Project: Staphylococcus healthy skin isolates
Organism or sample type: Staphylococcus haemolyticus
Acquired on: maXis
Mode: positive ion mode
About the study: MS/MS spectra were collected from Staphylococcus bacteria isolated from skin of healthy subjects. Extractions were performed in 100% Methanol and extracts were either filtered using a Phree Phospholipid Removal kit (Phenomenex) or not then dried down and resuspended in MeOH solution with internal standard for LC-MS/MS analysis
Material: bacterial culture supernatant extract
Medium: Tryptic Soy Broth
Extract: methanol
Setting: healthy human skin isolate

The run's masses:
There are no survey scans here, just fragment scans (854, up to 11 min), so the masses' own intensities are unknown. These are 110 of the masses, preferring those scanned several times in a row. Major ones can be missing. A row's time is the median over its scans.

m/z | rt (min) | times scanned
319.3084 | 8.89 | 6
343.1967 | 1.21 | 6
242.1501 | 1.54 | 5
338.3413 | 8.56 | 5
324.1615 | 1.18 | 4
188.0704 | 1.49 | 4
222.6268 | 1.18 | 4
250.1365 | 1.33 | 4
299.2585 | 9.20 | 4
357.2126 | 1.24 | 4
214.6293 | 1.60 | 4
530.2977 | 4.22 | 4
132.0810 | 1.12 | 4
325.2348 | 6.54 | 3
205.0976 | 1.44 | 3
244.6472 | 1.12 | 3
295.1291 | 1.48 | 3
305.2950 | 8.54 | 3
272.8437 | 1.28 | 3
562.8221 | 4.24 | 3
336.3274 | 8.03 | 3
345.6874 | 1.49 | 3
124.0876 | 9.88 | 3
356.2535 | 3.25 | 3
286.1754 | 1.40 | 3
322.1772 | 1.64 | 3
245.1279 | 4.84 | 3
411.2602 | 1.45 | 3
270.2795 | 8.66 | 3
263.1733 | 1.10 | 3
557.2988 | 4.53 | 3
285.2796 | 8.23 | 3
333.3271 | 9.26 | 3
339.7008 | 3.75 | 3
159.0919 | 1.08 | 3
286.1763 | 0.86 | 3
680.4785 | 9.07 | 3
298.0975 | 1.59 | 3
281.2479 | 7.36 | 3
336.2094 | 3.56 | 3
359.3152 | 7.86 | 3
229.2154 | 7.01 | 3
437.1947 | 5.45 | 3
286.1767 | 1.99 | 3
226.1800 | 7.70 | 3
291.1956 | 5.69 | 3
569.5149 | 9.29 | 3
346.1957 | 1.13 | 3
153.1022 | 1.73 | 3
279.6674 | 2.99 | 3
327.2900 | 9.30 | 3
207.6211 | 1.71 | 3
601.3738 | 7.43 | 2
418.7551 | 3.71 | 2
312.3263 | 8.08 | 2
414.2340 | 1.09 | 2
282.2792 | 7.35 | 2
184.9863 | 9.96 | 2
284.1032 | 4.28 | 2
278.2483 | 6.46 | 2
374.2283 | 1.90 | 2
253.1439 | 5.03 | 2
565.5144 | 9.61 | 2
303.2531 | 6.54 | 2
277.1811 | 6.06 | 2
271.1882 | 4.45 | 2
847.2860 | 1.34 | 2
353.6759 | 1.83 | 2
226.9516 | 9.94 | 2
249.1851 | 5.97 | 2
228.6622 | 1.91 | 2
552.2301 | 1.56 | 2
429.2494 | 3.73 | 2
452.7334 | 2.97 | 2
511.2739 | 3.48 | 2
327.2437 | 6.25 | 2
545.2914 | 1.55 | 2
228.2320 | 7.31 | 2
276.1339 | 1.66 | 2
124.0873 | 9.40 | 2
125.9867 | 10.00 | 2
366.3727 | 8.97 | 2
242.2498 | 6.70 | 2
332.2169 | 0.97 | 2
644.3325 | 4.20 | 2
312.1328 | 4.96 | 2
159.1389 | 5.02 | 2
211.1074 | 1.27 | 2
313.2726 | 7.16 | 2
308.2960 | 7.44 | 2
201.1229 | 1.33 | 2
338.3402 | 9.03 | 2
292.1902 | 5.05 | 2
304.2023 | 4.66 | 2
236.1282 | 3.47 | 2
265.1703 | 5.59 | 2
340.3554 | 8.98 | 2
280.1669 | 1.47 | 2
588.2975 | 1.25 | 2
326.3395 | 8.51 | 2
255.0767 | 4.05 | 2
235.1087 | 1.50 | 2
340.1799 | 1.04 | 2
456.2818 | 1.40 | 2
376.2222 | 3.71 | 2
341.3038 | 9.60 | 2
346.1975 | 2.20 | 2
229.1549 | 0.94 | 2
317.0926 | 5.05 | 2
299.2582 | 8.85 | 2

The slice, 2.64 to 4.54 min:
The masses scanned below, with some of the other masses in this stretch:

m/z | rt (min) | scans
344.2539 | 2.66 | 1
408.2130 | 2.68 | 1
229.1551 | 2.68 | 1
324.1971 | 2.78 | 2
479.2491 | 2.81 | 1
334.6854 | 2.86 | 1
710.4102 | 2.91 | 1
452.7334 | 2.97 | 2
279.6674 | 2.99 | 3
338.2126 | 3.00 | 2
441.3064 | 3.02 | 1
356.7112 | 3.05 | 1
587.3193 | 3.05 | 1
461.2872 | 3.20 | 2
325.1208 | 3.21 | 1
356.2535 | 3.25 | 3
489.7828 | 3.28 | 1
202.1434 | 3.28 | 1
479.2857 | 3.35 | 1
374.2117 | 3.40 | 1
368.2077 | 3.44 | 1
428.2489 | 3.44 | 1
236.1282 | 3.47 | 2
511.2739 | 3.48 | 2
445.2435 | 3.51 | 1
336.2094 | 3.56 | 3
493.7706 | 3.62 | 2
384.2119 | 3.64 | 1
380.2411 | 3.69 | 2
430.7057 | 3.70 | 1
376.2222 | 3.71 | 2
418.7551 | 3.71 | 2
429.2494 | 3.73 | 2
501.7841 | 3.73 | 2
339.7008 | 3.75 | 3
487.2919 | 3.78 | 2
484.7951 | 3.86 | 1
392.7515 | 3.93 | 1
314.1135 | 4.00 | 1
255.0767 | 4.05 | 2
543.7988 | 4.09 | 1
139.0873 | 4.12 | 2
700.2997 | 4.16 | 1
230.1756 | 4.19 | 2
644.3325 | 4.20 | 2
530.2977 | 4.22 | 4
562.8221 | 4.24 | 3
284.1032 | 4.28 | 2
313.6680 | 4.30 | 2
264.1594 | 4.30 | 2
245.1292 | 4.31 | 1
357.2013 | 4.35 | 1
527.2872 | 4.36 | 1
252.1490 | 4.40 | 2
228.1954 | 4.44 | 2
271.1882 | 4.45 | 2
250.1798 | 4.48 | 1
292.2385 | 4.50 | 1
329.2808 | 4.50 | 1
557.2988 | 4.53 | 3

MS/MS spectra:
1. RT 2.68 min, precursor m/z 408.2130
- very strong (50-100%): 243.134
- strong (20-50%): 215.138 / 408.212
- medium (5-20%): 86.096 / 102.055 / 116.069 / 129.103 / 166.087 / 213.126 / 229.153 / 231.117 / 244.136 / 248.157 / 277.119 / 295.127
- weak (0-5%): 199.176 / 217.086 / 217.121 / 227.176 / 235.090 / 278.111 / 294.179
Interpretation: By mass alone: 116.069 C5H10NO2+, 102.055 C4H8NO2+, 86.096 C5H12N+. Candidate ion formulas, none certain: C20H30N3O6+, score 0.45. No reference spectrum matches.

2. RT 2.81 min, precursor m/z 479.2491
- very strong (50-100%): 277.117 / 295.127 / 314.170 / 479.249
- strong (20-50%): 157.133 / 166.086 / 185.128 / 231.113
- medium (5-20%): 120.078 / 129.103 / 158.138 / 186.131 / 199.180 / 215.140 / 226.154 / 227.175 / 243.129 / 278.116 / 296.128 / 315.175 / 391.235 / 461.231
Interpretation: Ion formula probably C23H35N4O7+.
Peak formulas, by exact mass: 129.103: C6H13N2O+; 157.133: C8H17N2O+; 166.086: C9H12NO2+; 185.128: C9H17N2O2+; 199.180: C11H23N2O+; 215.140: C10H19N2O3+; 226.154: C11H20N3O2+; 227.175: C12H23N2O2+; 231.113: C13H15N2O2+; 243.129: C6H19N4O6+; 277.117: C14H17N2O4+; 278.116: C13H16N3O4+; 314.170: C14H24N3O5+ loss of C9H11NO2; 391.235: C20H31N4O4+ loss of C3H4O3; 479.249: C23H35N4O7+ (precursor)

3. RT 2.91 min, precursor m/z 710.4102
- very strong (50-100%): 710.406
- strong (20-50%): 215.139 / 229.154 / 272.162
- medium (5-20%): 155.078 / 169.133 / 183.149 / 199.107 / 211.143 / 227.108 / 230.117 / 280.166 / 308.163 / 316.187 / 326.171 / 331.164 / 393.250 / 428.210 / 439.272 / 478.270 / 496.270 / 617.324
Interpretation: No formula scored well. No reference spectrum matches.

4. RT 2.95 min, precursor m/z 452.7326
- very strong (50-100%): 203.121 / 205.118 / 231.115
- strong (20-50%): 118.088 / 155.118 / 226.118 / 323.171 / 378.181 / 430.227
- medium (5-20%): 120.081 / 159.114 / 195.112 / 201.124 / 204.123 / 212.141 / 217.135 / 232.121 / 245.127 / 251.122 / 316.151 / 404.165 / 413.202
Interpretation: By mass alone: 118.088 C5H12NO2+. No formula scored well. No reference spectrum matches.

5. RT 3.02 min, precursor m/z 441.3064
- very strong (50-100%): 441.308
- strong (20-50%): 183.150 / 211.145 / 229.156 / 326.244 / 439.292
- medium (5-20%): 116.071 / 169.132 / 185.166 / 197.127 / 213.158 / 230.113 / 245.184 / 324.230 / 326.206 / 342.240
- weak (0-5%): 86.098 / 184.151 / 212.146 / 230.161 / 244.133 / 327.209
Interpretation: C22H41N4O5+; most likely C22H40N4O5 as [M+H]+. No structure assigned.
Peak formulas, by exact mass: 86.098: C5H12N+; 116.071: C5H10NO2+; 169.132: C9H17N2O+; 183.150: C10H19N2O+; 185.166: C10H21N2O+; 197.127: C10H17N2O2+; 211.145: C11H19N2O2+; 213.158: C11H21N2O2+; 230.113: C9H16N3O4+; 245.184: C12H25N2O3+ loss of C10H16N2O2; 326.206: C16H28N3O4+ loss of C6H13NO; 326.244: C17H32N3O3+ loss of C5H9NO2; 342.240: C17H32N3O4+ loss of C5H9NO; 441.308: C22H41N4O5+ (precursor)

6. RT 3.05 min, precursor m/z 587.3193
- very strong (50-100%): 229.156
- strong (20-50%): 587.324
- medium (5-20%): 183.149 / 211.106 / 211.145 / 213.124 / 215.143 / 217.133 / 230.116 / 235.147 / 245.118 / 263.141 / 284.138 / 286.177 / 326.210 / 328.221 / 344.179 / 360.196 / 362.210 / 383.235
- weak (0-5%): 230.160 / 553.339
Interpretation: C29H43N6O7+; most likely C29H42N6O7 as [M+H]+. No structure assigned. Likely class: Polypeptides. A better scan would help confirm this.
Peak formulas, by exact mass: 183.149: C10H19N2O+; 211.106: C10H15N2O3+; 213.124: C10H17N2O3+; 215.143: C15H19O+; 217.133: C13H17N2O+; 230.116: C14H16NO2+; 235.147: C18H19+; 344.179: C15H26N3O6+; 360.196: C24H26NO2+; 587.324: C29H43N6O7+ (precursor)

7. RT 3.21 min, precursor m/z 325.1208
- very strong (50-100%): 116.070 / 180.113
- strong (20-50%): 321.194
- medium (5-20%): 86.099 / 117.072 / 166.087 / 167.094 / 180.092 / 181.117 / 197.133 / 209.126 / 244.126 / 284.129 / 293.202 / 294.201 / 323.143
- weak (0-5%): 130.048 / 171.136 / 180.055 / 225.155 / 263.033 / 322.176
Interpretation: C15H21N2O4S+; most likely C15H20N2O4S as [M+H]+. No structure assigned. Likely class: Carboxylic acids and derivatives. A better scan would help confirm this.
Peak formulas, by exact mass: 116.070: C5H10NO2+; 130.048: C5H8NO3+ loss of C10H13NOS; 166.087: C9H12NO2+ loss of C6H9NO2S; 209.126: C11H17N2O2+ loss of C4H4O2S
Possible structures for C15H20N2O4S [M+H]+ (probability): N-formylmethionylphenylalanine, CSCCC(NC=O)C(=O)NC(Cc1ccccc1)C(=O)O: 0.47; none of these: 0.53

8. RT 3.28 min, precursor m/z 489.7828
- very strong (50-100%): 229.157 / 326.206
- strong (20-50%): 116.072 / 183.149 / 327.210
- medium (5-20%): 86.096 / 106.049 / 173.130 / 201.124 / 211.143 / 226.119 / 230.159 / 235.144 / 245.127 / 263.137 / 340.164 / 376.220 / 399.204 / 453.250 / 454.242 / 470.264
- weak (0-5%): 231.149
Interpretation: By mass alone: 116.072 C5H10NO2+, 106.049 C3H8NO3+, 86.096 C5H12N+. No formula scored well. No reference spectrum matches.

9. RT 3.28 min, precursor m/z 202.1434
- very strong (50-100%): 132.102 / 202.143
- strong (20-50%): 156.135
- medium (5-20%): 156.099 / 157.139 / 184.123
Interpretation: C10H20NO3+; most likely C10H19NO3 as [M+H]+. No structure assigned. A better scan would help confirm this.
Peak formulas, by exact mass: 132.102: C6H14NO2+ loss of C4H6O; 202.143: C10H20NO3+ (precursor)
Possible structures for C10H19NO3 [M+H]+ (probability): N-butyryl-isoleucine, CCCC(=O)NC(C(=O)O)C(C)CC: 0.24; C4:0 N-Acyl Leucine, CCCC(=O)NC(CC(C)C)C(=O)O: 0.06; 3-methyl-2-(2-methylpropanoylamino)pentanoic acid, CCC(C)C(NC(=O)C(C)C)C(=O)O: 0.04; none of these: 0.66

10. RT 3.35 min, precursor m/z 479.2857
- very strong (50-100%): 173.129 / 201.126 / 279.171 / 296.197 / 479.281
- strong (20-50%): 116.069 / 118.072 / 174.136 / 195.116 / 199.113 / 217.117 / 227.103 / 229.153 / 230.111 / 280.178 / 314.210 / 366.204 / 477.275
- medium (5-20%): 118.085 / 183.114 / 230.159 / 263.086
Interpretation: By mass alone: 118.085 C5H12NO2+, 116.069 C5H10NO2+. Candidate ion formulas, none certain: C24H39N4O6+, score 0.18; C29H39N2O4+, score 0.08. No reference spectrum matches.

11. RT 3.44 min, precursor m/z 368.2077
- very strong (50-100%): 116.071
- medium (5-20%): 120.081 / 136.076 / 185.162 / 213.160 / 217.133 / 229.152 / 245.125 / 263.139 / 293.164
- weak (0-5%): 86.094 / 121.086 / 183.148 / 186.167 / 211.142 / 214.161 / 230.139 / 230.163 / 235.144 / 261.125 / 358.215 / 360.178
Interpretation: By mass alone: 116.071 C5H10NO2+. No formula scored well. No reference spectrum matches.

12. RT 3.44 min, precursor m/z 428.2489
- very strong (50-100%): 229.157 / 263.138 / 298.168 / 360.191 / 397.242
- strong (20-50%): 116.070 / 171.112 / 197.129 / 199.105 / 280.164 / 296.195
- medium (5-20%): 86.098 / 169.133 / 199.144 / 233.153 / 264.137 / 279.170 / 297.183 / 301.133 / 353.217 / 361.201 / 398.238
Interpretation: Precursor loses CH2O to 398.238, C2H5NO2 to 353.217. By mass alone: 116.070 C5H10NO2+, 86.098 C5H12N+. No formula scored well. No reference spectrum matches.

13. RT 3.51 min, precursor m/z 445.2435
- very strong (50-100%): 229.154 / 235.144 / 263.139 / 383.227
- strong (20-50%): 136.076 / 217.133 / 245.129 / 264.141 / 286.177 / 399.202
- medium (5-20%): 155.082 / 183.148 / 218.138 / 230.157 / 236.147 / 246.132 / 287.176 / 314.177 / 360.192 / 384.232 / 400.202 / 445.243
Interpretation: Precursor loses C2H6O to 399.202. Candidate ion formulas, none certain: C23H33N4O5+, score 0.11. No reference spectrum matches.

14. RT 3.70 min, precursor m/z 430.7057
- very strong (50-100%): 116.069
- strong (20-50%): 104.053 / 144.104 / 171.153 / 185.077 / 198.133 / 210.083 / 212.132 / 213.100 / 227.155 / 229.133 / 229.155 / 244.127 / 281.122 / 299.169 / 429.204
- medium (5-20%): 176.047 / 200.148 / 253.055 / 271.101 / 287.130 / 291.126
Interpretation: By mass alone: 116.069 C5H10NO2+. No formula scored well. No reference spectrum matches.

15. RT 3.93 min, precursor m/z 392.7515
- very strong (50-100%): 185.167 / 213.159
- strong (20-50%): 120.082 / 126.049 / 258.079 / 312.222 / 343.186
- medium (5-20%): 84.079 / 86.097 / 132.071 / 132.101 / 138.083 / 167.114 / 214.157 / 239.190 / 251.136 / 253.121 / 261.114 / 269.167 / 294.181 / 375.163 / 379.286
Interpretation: By mass alone: 86.097 C5H12N+, 84.079 C5H10N+. No formula scored well. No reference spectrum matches.

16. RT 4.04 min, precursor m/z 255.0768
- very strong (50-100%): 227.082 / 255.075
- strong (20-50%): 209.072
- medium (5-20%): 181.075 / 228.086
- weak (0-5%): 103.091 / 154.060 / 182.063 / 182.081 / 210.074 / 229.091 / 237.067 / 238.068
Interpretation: C14H11N2O3+; most likely C14H10N2O3 as [M+H]+. No structure assigned.
Peak formulas, by exact mass: 181.075: C12H9N2+ loss of C2H2O3; 209.072: C13H9N2O+ loss of CH2O2; 227.082: C13H11N2O2+ loss of CO; 255.075: C14H11N2O3+ (precursor)
Possible structures for C14H10N2O3 [M+H]+ (probability): 9H-Pyrido(3,4-b)indole-3-carboxylic acid, 1-acetyl-, CC(=O)c1nc(C(=O)O)cc2c1[nH]c1ccccc12: 0.15; O=C(O)c1cc2c([nH]c3ccccc32)c(C=CO)n1 (in silico): 0.10; none of these: 0.75

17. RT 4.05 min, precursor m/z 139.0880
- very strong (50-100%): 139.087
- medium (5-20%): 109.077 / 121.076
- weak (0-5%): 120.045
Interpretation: C7H11N2O+; most likely C7H10N2O as [M+H]+. No structure assigned.
Peak formulas, by exact mass: 109.077: C6H9N2+ loss of CH2O; 121.076: C7H9N2+ loss of H2O; 139.087: C7H11N2O+ (precursor)

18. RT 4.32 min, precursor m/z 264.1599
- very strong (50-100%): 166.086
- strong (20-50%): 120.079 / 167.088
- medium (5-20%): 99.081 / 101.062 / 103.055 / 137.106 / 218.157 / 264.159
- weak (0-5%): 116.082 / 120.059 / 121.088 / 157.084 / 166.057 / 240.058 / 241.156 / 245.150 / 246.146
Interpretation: Tentative: Phe-C6:0 (C15H21NO3, [M+H]+), CCCCCC(=O)NC(Cc1ccccc1)C(=O)O, or a close isomer.
Peak formulas, by exact mass: 99.081: C6H11O+ loss of C9H11NO2; 103.055: C8H7+ loss of C7H15NO3; 120.079: C8H10N+ loss of C7H12O3; 166.086: C9H12NO2+ loss of C6H10O; 264.159: C15H22NO3+ (precursor)

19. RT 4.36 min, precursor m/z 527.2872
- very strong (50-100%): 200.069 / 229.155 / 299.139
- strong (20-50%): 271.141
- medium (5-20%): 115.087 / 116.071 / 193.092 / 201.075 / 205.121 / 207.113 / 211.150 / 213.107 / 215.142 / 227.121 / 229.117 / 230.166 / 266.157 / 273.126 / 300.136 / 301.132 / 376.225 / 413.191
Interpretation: By mass alone: 116.071 C5H10NO2+, 115.087 C5H11N2O+. No formula scored well. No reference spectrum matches.

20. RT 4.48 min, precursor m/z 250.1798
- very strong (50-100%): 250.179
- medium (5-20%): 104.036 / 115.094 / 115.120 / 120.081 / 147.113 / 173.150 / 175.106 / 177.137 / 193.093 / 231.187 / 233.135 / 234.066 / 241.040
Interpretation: Ion formula probably C13H25NNaO2+. This ion alone may not settle the call.

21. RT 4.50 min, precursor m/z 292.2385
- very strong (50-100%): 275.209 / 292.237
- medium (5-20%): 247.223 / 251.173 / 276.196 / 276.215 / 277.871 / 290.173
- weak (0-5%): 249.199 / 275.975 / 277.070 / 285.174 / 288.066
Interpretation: Candidate ion formulas, none certain: C17H30N3O+, score 0.47. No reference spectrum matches.

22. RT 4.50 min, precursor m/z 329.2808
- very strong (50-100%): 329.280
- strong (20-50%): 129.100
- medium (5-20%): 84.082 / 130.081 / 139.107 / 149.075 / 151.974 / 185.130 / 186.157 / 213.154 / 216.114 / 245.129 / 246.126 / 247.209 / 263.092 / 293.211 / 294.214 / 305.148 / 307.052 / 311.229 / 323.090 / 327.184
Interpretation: Ion formula probably C18H37N2O3+. A better scan would help confirm this.

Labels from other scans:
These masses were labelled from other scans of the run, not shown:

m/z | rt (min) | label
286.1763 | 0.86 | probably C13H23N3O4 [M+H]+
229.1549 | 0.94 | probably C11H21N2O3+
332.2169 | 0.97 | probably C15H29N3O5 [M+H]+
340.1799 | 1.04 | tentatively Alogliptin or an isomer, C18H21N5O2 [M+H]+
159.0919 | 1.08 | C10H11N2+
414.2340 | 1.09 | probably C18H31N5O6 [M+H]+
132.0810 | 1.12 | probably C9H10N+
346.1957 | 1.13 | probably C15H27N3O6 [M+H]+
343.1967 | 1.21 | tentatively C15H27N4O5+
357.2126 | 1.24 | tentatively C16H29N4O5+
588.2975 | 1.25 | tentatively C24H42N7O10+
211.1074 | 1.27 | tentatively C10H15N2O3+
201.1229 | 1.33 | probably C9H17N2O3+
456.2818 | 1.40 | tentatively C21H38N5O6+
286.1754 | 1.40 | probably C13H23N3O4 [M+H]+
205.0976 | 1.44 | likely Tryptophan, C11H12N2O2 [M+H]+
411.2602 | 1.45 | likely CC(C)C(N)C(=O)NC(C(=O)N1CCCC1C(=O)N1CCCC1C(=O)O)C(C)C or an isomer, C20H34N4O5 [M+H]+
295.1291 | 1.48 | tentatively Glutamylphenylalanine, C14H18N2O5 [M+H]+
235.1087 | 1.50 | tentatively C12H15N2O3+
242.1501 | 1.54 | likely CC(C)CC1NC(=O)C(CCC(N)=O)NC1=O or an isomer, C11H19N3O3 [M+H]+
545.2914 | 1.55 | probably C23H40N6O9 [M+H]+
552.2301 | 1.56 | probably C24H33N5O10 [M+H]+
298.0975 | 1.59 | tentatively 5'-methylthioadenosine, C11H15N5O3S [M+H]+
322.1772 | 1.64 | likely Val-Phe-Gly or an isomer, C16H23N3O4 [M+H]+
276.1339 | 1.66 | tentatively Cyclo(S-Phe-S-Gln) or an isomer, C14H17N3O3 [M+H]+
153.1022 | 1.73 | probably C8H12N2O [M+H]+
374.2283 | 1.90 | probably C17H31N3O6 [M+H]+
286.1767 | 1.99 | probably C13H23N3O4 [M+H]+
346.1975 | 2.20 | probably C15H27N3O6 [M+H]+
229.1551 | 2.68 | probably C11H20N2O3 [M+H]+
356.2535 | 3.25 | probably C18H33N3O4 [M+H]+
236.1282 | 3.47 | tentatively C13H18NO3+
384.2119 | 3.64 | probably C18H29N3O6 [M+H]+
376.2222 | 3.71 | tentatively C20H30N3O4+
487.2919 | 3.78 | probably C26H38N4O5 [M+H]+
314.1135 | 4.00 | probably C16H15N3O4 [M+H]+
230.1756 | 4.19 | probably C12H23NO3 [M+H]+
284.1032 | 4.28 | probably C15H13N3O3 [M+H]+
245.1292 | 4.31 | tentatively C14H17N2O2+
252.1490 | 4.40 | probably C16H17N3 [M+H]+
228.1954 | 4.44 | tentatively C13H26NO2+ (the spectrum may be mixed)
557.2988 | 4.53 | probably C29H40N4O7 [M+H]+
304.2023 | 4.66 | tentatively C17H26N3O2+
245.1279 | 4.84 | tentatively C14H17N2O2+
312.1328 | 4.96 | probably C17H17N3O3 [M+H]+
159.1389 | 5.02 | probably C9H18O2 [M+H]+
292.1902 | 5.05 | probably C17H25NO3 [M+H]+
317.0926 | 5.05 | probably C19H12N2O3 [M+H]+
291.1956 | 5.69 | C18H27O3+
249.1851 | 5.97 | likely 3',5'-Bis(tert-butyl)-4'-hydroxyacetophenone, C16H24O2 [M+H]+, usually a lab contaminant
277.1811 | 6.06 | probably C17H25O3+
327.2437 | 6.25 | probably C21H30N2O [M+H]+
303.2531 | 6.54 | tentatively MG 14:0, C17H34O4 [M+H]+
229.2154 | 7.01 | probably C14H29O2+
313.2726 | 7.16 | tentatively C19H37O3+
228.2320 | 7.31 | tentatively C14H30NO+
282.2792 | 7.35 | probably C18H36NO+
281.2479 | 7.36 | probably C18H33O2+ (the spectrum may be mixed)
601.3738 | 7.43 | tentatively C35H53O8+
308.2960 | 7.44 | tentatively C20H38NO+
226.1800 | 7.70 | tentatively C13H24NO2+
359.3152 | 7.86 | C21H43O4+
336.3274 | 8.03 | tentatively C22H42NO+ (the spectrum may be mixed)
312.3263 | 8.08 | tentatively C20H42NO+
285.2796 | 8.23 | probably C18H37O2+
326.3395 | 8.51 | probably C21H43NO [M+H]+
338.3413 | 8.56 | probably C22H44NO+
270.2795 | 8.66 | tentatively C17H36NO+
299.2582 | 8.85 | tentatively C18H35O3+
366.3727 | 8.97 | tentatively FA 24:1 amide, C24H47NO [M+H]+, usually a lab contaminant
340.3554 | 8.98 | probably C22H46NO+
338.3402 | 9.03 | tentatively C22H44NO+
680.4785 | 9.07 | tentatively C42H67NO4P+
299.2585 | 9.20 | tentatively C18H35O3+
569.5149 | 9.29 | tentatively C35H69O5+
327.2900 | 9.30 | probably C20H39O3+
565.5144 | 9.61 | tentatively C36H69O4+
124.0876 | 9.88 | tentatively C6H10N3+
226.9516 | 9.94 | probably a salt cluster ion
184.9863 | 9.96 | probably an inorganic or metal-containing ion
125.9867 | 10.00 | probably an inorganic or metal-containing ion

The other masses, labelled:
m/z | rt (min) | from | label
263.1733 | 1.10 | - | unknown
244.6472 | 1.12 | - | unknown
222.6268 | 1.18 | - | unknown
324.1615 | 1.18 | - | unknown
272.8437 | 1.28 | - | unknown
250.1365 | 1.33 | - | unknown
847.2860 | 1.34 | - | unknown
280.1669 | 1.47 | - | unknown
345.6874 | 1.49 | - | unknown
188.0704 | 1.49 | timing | probably [M+H-NH3]+ of the molecule that gives 205.0976 (likely Tryptophan)
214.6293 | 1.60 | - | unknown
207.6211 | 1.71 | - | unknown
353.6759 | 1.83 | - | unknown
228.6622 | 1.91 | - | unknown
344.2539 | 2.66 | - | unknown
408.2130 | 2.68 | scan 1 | unknown
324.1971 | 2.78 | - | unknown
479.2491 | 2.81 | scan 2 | tentatively C23H35N4O7+
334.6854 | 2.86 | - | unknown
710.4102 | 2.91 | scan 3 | unknown
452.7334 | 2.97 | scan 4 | unknown
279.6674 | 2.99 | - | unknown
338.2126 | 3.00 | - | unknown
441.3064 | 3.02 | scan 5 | probably C22H40N4O5 [M+H]+
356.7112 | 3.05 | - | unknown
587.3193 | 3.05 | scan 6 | probably C29H42N6O7 [M+H]+
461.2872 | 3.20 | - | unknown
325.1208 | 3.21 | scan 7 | probably C15H20N2O4S [M+H]+
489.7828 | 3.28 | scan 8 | unknown
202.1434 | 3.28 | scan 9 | probably C10H19NO3 [M+H]+
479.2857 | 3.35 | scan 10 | unknown
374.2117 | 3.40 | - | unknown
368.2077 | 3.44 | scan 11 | unknown
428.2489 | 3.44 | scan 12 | unknown
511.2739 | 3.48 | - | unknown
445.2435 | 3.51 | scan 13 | unknown
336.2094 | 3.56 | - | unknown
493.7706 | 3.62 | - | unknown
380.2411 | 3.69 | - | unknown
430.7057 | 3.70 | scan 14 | unknown
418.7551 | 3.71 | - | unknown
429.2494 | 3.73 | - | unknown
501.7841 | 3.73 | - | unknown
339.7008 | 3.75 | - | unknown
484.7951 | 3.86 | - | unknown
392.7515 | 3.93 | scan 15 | unknown
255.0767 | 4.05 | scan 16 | probably C14H10N2O3 [M+H]+
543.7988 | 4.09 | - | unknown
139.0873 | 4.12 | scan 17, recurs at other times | probably C7H10N2O [M+H]+ (perhaps background, or a peak's tail)
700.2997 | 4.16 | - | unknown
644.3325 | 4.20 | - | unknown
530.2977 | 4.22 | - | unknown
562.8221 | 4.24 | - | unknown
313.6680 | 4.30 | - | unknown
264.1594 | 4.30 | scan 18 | tentatively Phe-C6:0 or an isomer, C15H21NO3 [M+H]+
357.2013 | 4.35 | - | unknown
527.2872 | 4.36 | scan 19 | unknown
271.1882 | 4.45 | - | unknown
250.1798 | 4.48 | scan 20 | tentatively C13H25NNaO2+
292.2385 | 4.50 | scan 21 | unknown
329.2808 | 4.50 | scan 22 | tentatively C18H37N2O3+
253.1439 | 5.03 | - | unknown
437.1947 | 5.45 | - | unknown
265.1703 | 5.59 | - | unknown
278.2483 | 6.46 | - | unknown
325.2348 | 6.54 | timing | probably [M+Na]+ of the molecule that gives 303.2531 (tentatively MG 14:0)
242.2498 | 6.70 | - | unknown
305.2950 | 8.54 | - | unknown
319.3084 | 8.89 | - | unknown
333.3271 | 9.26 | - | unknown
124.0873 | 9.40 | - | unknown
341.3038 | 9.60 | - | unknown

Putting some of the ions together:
- At 1.44 min, 2 masses probably come from one molecule, likely Tryptophan (C11H12N2O2): 205.0976 [M+H]+ and 188.0704 [M+H-NH3]+.
- At 6.54 min, 2 masses probably come from one molecule, tentatively MG 14:0 (C17H34O4): 303.2531 [M+H]+ and 325.2348 [M+Na]+.